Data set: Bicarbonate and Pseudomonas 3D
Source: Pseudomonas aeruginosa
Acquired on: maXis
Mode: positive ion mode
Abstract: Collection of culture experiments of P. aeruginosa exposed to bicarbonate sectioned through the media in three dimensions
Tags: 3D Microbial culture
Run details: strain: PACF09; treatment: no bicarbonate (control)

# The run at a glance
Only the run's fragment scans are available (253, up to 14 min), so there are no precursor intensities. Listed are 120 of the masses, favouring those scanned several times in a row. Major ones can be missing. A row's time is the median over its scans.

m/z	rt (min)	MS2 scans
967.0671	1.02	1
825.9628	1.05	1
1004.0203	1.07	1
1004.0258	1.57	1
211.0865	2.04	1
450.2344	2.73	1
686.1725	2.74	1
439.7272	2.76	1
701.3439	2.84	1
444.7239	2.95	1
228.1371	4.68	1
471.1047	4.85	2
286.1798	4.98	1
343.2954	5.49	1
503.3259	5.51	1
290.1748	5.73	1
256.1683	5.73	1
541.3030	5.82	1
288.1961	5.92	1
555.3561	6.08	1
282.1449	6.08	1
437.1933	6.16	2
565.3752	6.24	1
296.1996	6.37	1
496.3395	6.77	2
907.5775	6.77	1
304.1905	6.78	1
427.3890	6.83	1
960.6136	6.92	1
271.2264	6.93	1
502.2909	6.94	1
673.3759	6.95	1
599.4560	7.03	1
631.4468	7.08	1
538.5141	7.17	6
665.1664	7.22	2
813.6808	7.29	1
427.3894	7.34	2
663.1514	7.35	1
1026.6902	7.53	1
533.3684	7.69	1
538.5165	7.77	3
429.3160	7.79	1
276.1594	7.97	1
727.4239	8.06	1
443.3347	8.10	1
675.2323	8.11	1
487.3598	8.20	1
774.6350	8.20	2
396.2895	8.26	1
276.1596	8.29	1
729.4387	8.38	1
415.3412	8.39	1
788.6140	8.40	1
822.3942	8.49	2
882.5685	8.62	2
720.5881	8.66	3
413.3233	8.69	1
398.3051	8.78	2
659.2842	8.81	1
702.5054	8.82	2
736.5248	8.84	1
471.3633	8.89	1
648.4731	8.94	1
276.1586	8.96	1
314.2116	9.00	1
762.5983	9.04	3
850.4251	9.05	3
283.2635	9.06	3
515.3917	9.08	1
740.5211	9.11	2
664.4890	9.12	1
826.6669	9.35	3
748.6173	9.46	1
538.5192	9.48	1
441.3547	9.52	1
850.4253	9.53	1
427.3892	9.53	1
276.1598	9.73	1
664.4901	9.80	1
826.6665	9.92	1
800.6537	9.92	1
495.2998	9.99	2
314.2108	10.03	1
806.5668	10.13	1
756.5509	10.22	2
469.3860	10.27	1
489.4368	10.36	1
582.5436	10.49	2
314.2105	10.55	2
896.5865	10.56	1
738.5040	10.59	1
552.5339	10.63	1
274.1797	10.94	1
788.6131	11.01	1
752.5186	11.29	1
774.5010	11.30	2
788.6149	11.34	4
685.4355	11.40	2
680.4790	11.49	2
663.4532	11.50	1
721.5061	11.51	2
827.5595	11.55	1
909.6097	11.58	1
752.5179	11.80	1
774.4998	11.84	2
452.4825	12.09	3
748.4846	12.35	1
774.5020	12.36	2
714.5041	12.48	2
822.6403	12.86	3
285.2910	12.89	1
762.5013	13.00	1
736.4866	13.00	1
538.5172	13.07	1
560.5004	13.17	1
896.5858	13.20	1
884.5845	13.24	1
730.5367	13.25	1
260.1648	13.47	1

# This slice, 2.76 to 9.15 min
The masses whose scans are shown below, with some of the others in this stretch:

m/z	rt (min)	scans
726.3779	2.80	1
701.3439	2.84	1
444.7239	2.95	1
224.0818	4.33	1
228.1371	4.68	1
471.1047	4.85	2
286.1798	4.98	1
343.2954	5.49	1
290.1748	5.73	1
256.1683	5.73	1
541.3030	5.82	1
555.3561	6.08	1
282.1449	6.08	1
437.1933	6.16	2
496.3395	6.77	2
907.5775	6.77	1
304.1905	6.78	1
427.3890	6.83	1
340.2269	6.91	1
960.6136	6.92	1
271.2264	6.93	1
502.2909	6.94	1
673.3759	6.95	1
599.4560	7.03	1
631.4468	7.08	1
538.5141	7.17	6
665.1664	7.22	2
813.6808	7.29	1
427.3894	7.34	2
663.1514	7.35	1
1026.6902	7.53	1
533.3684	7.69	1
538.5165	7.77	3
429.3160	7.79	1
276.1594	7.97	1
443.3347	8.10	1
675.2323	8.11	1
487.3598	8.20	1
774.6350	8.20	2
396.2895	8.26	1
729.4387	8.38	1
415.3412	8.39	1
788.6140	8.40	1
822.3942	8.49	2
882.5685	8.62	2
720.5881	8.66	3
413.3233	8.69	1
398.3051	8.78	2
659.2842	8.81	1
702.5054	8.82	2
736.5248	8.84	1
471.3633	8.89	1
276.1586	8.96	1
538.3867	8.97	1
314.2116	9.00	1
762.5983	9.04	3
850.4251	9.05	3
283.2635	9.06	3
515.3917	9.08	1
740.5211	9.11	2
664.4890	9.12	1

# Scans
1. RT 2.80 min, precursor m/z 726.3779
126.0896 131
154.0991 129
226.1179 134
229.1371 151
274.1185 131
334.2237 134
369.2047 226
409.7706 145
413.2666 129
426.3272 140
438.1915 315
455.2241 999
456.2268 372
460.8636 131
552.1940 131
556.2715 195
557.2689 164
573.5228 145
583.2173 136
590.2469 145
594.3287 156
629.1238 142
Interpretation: Formula C40H48FN7O5 ([M+H]+), rings plus double bonds: 20. No structure assigned.
Peaks:
- 583.2173 C32H30FN5O5+•
- 426.3272 C27H41FN3+
- 229.1371 C16H18F+
- 154.0991 C4H13FN3O2+

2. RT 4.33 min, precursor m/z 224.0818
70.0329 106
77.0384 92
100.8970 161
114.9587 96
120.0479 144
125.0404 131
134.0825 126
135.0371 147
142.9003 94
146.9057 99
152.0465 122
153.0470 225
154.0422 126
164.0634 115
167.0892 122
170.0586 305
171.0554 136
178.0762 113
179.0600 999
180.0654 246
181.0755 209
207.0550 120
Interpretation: Ion C13H10N3O+, likely [M+H]+ of C13H9N3O; structure open. Estimated probability 0.98.
Peaks:
- 207.0550 C13H7N2O+ (NH3 lost)
- 181.0755 C12H9N2+ (HNCO lost)
- 179.0600 C12H7N2+ (CH3NO lost)
- 171.0554 C10H7N2O+ (C3H3N lost)
- 170.0586 C11H8NO+ (C2H2N2 lost)
- 154.0422 C11H6O+•
- 77.0384 C6H5+
Ranked candidates for C13H9N3O [M+H]+:
- phenazine-1-carboxamide, NC(=O)c1cccc2nc3ccccc3nc12: 0.43
- none of these: 0.57

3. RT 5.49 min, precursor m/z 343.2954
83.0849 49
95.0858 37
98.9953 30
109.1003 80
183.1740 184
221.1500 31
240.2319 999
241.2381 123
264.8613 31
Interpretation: Level 3: C19H38N2O3 | [M+H]+ | Lauramidopropyl betaine or isomer | CCCCCCCCCCCC(=O)NCCC[N+](C)(C)CC(=O)[O-] Chain, branch and double-bond positions are not determined. Compound class: Carboxylic acids and derivatives.
Peaks:
- 240.2319 C15H30NO+
- 183.1740 C12H23O+
- 109.1003 C8H13+
- 95.0858 C7H11+
- 83.0849 C6H11+

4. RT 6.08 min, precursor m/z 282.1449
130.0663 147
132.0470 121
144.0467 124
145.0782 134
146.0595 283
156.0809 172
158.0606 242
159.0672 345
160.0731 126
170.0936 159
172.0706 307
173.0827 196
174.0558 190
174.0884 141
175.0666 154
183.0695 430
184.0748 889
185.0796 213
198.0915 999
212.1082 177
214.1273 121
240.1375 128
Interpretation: Fragments with one fitting formula: 172.0706 C6H10N3O3+, 156.0809 C11H10N+. Formula: undetermined. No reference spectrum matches.

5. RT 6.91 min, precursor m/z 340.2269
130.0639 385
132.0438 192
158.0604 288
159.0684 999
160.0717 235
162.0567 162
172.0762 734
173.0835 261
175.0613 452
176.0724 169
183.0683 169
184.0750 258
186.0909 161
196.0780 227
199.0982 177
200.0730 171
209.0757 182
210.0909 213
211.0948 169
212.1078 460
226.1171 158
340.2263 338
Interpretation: Ion C22H30NO2+, likely [M+H]+ of C22H29NO2; structure open. Estimated probability 0.88. Class: Quinolines and derivatives.
Peaks:
- 340.2263 precursor
- 212.1078 C14H14NO+
- 210.0909 C14H12NO+
- 199.0982 C13H13NO+•
- 186.0909 C12H12NO+
- 184.0750 C12H10NO+
- 183.0683 C12H9NO+•
- 175.0613 C10H9NO2+•
- 173.0835 C11H11NO+•
- 172.0762 C11H10NO+
- 159.0684 C10H9NO+•
- 158.0604 C10H8NO+
- 132.0438 C8H6NO+
- 130.0639 C9H8N+
Ranked candidates for C22H29NO2 [M+H]+:
- CCCCCC=CCC=CCCCc1cc(O)c2ccccc2[n+]1[O-] (in silico): 0.11
- none of these: 0.89

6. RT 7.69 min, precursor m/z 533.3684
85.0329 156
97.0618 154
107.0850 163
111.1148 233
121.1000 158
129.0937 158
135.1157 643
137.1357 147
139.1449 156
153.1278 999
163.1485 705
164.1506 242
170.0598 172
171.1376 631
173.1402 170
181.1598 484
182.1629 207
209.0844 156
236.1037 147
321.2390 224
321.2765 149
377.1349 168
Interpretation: Ion C28H53O9+, likely [M+H]+ of C28H52O9; structure open.

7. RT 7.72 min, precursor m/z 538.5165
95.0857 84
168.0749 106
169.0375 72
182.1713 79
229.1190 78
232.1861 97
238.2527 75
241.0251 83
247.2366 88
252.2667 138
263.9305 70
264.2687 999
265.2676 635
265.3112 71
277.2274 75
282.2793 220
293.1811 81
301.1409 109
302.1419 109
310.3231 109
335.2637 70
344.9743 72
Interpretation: ceramide; Cer 18:1;O2/16:0; C34H67NO3; [M+H]+.
Peaks:
- 282.2793 C18H36NO+
- 264.2687 C18H34N+
- 252.2667 C17H34N+
- 238.2527 C16H32N+
- 95.0857 C7H11+

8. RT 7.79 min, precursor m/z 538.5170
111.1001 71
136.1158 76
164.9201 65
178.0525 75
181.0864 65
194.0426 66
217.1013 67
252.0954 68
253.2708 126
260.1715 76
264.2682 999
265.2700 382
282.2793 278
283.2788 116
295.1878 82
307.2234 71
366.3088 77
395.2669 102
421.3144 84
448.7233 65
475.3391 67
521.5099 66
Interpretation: Fragments are those of a ceramide. Mass fits Cer 18:1;O2/16:0, C34H67NO3, as [M+H]+.
Peaks:
- 282.2793 C18H36NO+
- 264.2682 C18H34N+

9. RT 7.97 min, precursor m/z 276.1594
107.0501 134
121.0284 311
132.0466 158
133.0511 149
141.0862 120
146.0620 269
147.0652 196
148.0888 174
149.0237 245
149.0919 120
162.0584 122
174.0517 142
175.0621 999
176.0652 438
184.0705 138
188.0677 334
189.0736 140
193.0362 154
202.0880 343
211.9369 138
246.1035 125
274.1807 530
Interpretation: Ion C16H22NO3+, likely [M+H]+ of C16H21NO3; structure open. Some main peaks are unassigned, so the spectrum may be mixed.

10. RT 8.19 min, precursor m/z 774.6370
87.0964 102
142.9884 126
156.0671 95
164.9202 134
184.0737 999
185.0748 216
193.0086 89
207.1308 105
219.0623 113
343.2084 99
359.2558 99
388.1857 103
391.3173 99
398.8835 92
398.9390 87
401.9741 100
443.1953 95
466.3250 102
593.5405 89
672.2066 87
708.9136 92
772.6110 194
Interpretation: ether phosphatidylcholine; PC O-36:1; C44H88NO7P; [M+H]+.
Peaks:
- 466.3250 C23H49NO6P+
- 391.3173 C25H43O3+
- 359.2558 C23H35O3+
- 219.0623 C5H16O7P+
- 184.0737 C5H15NO4P+
- 142.9884 C5H4O3P+

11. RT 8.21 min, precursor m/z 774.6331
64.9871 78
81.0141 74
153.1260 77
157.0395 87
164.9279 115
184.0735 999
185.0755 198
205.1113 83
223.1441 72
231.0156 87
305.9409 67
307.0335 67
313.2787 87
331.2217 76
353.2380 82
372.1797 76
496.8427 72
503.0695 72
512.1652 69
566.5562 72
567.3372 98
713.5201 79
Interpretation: ether phosphatidylcholine; PC O-36:1; C44H88NO7P; [M+H]+.
Peaks:
- 223.1441 C10H24O3P+
- 184.0735 C5H15NO4P+
- 153.1260 C10H17O+

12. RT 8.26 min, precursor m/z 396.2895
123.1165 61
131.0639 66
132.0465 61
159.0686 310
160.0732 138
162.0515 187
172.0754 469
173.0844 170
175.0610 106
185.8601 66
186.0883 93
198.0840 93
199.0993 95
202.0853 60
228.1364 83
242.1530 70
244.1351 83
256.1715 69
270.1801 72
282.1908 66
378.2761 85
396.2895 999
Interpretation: Tentative composition C26H38NO2+.

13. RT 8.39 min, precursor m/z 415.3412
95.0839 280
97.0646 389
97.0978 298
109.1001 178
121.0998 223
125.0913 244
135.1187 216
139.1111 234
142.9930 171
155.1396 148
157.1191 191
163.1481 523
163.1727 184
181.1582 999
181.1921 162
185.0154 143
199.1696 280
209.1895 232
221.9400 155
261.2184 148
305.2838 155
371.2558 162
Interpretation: Tentative composition C24H47O5+. Some main peaks are unassigned, so the spectrum may be mixed.

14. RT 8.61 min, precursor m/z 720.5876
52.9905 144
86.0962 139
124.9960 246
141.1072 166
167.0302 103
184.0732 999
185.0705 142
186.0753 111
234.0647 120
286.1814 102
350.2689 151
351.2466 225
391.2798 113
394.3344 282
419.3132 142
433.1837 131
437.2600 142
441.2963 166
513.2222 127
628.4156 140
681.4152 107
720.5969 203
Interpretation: Lipid: PC O-32:0 (C40H82NO7P, [M+H]+).
Peaks:
- 720.5969 precursor
- 441.2963 C21H46O7P+
- 350.2689 C21H36NO3+
- 286.1814 C18H24NO2+
- 184.0732 C5H15NO4P+
- 86.0962 C5H12N+

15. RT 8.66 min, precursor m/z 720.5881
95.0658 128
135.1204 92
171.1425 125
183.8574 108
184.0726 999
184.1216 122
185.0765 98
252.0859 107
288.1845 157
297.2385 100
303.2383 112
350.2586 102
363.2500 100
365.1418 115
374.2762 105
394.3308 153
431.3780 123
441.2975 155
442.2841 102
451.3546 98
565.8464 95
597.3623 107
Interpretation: [M+H]+ of PC O-32:0, C40H82NO7P (rule-based lipid annotation).
Peaks:
- 451.3546 C24H52O5P+
- 441.2975 C21H46O7P+
- 394.3308 C24H44NO3+
- 363.2500 C22H35O4+
- 184.0726 C5H15NO4P+

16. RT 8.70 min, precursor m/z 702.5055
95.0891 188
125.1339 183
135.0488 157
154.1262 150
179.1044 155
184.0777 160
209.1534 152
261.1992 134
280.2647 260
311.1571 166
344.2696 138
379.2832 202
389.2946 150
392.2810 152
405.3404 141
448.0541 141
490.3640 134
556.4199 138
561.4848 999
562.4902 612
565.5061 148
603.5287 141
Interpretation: The ion is C38H73NO8P+. Estimated probability 0.98. Class: Glycerophospholipids.
Peaks:
- 561.4848 C36H65O4+
- 490.3640 C26H53NO5P+
- 392.2810 C23H38NO4+
- 389.2946 C24H39NO3+•
- 379.2832 C23H39O4+
- 280.2647 C18H34NO+
- 209.1534 C13H21O2+

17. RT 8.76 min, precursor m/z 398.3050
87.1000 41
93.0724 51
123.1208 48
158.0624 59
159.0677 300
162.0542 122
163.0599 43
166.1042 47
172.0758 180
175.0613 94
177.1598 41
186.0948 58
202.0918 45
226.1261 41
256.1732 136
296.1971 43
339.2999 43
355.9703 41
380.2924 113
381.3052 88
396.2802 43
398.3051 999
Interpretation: Tentative composition C26H40NO2+.

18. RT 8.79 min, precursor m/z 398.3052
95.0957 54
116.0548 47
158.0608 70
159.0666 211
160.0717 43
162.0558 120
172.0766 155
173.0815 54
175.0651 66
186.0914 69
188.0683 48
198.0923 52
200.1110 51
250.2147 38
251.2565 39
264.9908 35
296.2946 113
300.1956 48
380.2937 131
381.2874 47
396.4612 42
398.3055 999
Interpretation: Tentative composition C26H40NO2+.

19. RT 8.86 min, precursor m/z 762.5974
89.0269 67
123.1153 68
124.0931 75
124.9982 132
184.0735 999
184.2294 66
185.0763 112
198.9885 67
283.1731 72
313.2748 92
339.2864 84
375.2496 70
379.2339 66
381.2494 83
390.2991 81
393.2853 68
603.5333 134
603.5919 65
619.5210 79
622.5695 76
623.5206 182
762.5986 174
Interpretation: PC 34:0, C42H84NO8P, [M+H]+; phosphatidylcholine by its class-specific fragments.
Peaks:
- 762.5986 precursor
- 619.5210 C39H72O3P+
- 603.5333 C39H71O4+
- 390.2991 C24H40NO3+
- 375.2496 C23H35O4+
- 339.2864 C21H39O3+
- 313.2748 C19H37O3+
- 184.0735 C5H15NO4P+

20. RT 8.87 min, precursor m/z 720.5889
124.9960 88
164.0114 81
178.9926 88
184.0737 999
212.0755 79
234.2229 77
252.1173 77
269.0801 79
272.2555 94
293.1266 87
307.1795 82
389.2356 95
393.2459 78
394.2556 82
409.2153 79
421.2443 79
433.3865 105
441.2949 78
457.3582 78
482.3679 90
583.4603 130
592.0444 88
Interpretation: Level 3: PC O-32:0 | C40H82NO7P | [M+H]+.
Peaks:
- 441.2949 C21H46O7P+
- 234.2229 C16H28N+
- 184.0737 C5H15NO4P+
- 164.0114 C4H7NO4P+

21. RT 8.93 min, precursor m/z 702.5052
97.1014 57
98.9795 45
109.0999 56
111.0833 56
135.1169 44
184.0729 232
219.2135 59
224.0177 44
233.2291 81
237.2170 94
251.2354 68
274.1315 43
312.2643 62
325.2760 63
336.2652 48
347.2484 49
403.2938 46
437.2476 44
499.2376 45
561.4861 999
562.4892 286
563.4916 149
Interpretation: The ion is C38H73NO8P+. Estimated probability 0.99. Class: Glycerophospholipids.
Peaks:
- 561.4861 C36H65O4+
- 403.2938 C22H44O4P+
- 336.2652 C17H39NO3P+
- 251.2354 C17H31O+
- 184.0729 C5H15NO4P+
- 135.1169 C10H15+
- 109.0999 C8H13+
- 97.1014 C7H13+

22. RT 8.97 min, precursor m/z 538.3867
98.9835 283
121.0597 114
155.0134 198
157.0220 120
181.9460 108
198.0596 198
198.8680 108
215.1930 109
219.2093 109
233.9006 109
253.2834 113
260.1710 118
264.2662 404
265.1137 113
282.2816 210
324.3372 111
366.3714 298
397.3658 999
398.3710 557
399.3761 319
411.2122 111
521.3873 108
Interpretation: [M+H]+ of LPE 22:0, C27H56NO7P (rule-based lipid annotation). Branching and the place of the chain on the backbone are not determined.
Peaks:
- 397.3658 C25H49O3+
- 366.3714 C24H48NO+
- 264.2662 C18H34N+
- 219.2093 C16H27+
- 98.9835 H4O4P+

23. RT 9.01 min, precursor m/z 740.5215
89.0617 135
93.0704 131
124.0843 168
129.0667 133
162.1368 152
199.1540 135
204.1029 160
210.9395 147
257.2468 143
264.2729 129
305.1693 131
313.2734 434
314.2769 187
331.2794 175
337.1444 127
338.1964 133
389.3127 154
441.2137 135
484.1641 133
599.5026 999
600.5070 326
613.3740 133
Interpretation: The ion is C41H75NO8P+.

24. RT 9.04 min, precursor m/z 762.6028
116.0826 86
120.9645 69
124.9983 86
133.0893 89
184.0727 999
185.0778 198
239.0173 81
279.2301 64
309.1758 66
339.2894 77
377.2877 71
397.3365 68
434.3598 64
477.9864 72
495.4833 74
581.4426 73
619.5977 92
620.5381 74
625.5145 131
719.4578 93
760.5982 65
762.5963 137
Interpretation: Fragments are those of a phosphatidylcholine. Mass fits PC 34:0, C42H84NO8P, as [M+H]+. Only the total of carbons and double bonds is known.
Peaks:
- 762.5963 precursor
- 620.5381 C35H75NO5P+
- 339.2894 C21H39O3+
- 279.2301 C18H31O2+
- 184.0727 C5H15NO4P+

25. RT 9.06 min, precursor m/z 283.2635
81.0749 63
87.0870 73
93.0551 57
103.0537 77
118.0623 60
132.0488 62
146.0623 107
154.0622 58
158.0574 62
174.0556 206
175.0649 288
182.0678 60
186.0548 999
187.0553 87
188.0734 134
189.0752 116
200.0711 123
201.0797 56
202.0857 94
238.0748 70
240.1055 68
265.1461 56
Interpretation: Tentative composition C18H35O2+. Some main peaks are unassigned, so the spectrum may be mixed.

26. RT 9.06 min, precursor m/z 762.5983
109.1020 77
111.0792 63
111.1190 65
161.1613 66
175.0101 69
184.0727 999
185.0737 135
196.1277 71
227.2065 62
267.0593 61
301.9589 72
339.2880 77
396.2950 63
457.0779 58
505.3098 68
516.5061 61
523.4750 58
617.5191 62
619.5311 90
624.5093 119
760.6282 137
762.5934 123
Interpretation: [M+H]+ of PC 34:0, C42H84NO8P (rule-based lipid annotation).
Peaks:
- 762.5934 precursor
- 619.5311 C39H71O5+
- 523.4750 C33H63O4+
- 339.2880 C21H39O3+
- 184.0727 C5H15NO4P+
- 111.0792 C7H11O+
- 109.1020 C8H13+

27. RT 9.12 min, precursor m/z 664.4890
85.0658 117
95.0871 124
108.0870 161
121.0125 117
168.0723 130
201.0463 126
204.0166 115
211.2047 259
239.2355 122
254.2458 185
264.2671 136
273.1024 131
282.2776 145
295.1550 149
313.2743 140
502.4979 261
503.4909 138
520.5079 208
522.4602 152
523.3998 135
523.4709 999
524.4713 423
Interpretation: Lipid: PE 30:0 (C35H70NO8P, [M+H]+). Only the total of carbons and double bonds is known.
Peaks:
- 523.4709 C33H63O4+
- 522.4602 C29H65NO4P+
- 520.5079 C34H66NO2+
- 502.4979 C34H64NO+
- 313.2743 C19H37O3+
- 295.1550 C16H23O5+
- 282.2776 C18H36NO+
- 264.2671 C18H34N+
- 254.2458 C16H32NO+
- 239.2355 C16H31O+
- 211.2047 C14H27O+
- 204.0166 C7H9O5P+•
- 121.0125 C3H5O5+
- 85.0658 C5H9O+

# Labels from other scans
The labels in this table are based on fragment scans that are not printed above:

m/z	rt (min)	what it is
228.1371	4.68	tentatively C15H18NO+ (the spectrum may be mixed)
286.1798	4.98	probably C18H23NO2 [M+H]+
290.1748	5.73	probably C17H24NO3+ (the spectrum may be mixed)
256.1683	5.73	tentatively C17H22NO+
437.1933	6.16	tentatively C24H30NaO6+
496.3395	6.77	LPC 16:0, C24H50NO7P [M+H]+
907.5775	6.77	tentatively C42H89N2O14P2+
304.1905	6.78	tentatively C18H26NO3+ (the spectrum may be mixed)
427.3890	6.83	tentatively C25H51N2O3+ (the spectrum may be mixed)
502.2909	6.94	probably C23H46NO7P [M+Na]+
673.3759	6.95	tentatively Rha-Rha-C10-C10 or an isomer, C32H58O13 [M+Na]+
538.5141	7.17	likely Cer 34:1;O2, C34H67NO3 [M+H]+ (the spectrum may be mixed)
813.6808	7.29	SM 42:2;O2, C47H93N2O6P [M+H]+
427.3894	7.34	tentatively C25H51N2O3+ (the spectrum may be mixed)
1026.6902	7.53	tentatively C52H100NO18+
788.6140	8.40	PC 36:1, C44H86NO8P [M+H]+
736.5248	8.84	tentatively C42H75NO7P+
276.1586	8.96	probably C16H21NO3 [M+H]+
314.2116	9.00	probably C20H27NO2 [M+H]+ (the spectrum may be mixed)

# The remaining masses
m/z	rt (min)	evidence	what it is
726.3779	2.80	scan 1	probably C40H48FN7O5 [M+H]+
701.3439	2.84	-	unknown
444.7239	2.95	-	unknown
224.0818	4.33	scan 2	probably C13H9N3O [M+H]+
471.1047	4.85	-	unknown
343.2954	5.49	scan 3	tentatively Lauramidopropyl betaine or an isomer, C19H38N2O3 [M+H]+, usually a lab contaminant
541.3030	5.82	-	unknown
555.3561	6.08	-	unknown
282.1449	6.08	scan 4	unknown
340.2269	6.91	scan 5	probably C22H29NO2 [M+H]+
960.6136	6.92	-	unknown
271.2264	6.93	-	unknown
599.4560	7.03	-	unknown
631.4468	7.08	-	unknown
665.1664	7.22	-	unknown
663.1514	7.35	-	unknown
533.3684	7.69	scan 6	probably C28H52O9 [M+H]+
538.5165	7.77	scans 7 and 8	Cer 18:1;O2/16:0, C34H67NO3 [M+H]+
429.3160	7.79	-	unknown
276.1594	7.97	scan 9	probably C16H21NO3 [M+H]+ (the spectrum may be mixed)
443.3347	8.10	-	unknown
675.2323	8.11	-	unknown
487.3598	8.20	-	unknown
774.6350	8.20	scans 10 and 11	PC O-36:1, C44H88NO7P [M+H]+
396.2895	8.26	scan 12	tentatively C26H38NO2+
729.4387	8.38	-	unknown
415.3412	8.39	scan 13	tentatively C24H47O5+ (the spectrum may be mixed)
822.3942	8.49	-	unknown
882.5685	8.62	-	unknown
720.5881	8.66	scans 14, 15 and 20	PC O-32:0, C40H82NO7P [M+H]+
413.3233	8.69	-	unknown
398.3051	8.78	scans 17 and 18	tentatively C26H40NO2+
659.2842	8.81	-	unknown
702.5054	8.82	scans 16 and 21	C38H73NO8P+
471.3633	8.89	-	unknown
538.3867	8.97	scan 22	LPE 22:0, C27H56NO7P [M+H]+
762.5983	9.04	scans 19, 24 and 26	PC 34:0, C42H84NO8P [M+H]+
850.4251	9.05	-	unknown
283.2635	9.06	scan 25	tentatively C18H35O2+ (the spectrum may be mixed)
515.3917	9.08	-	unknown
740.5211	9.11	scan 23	probably C41H75NO8P+
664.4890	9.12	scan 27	PE 30:0, C35H70NO8P [M+H]+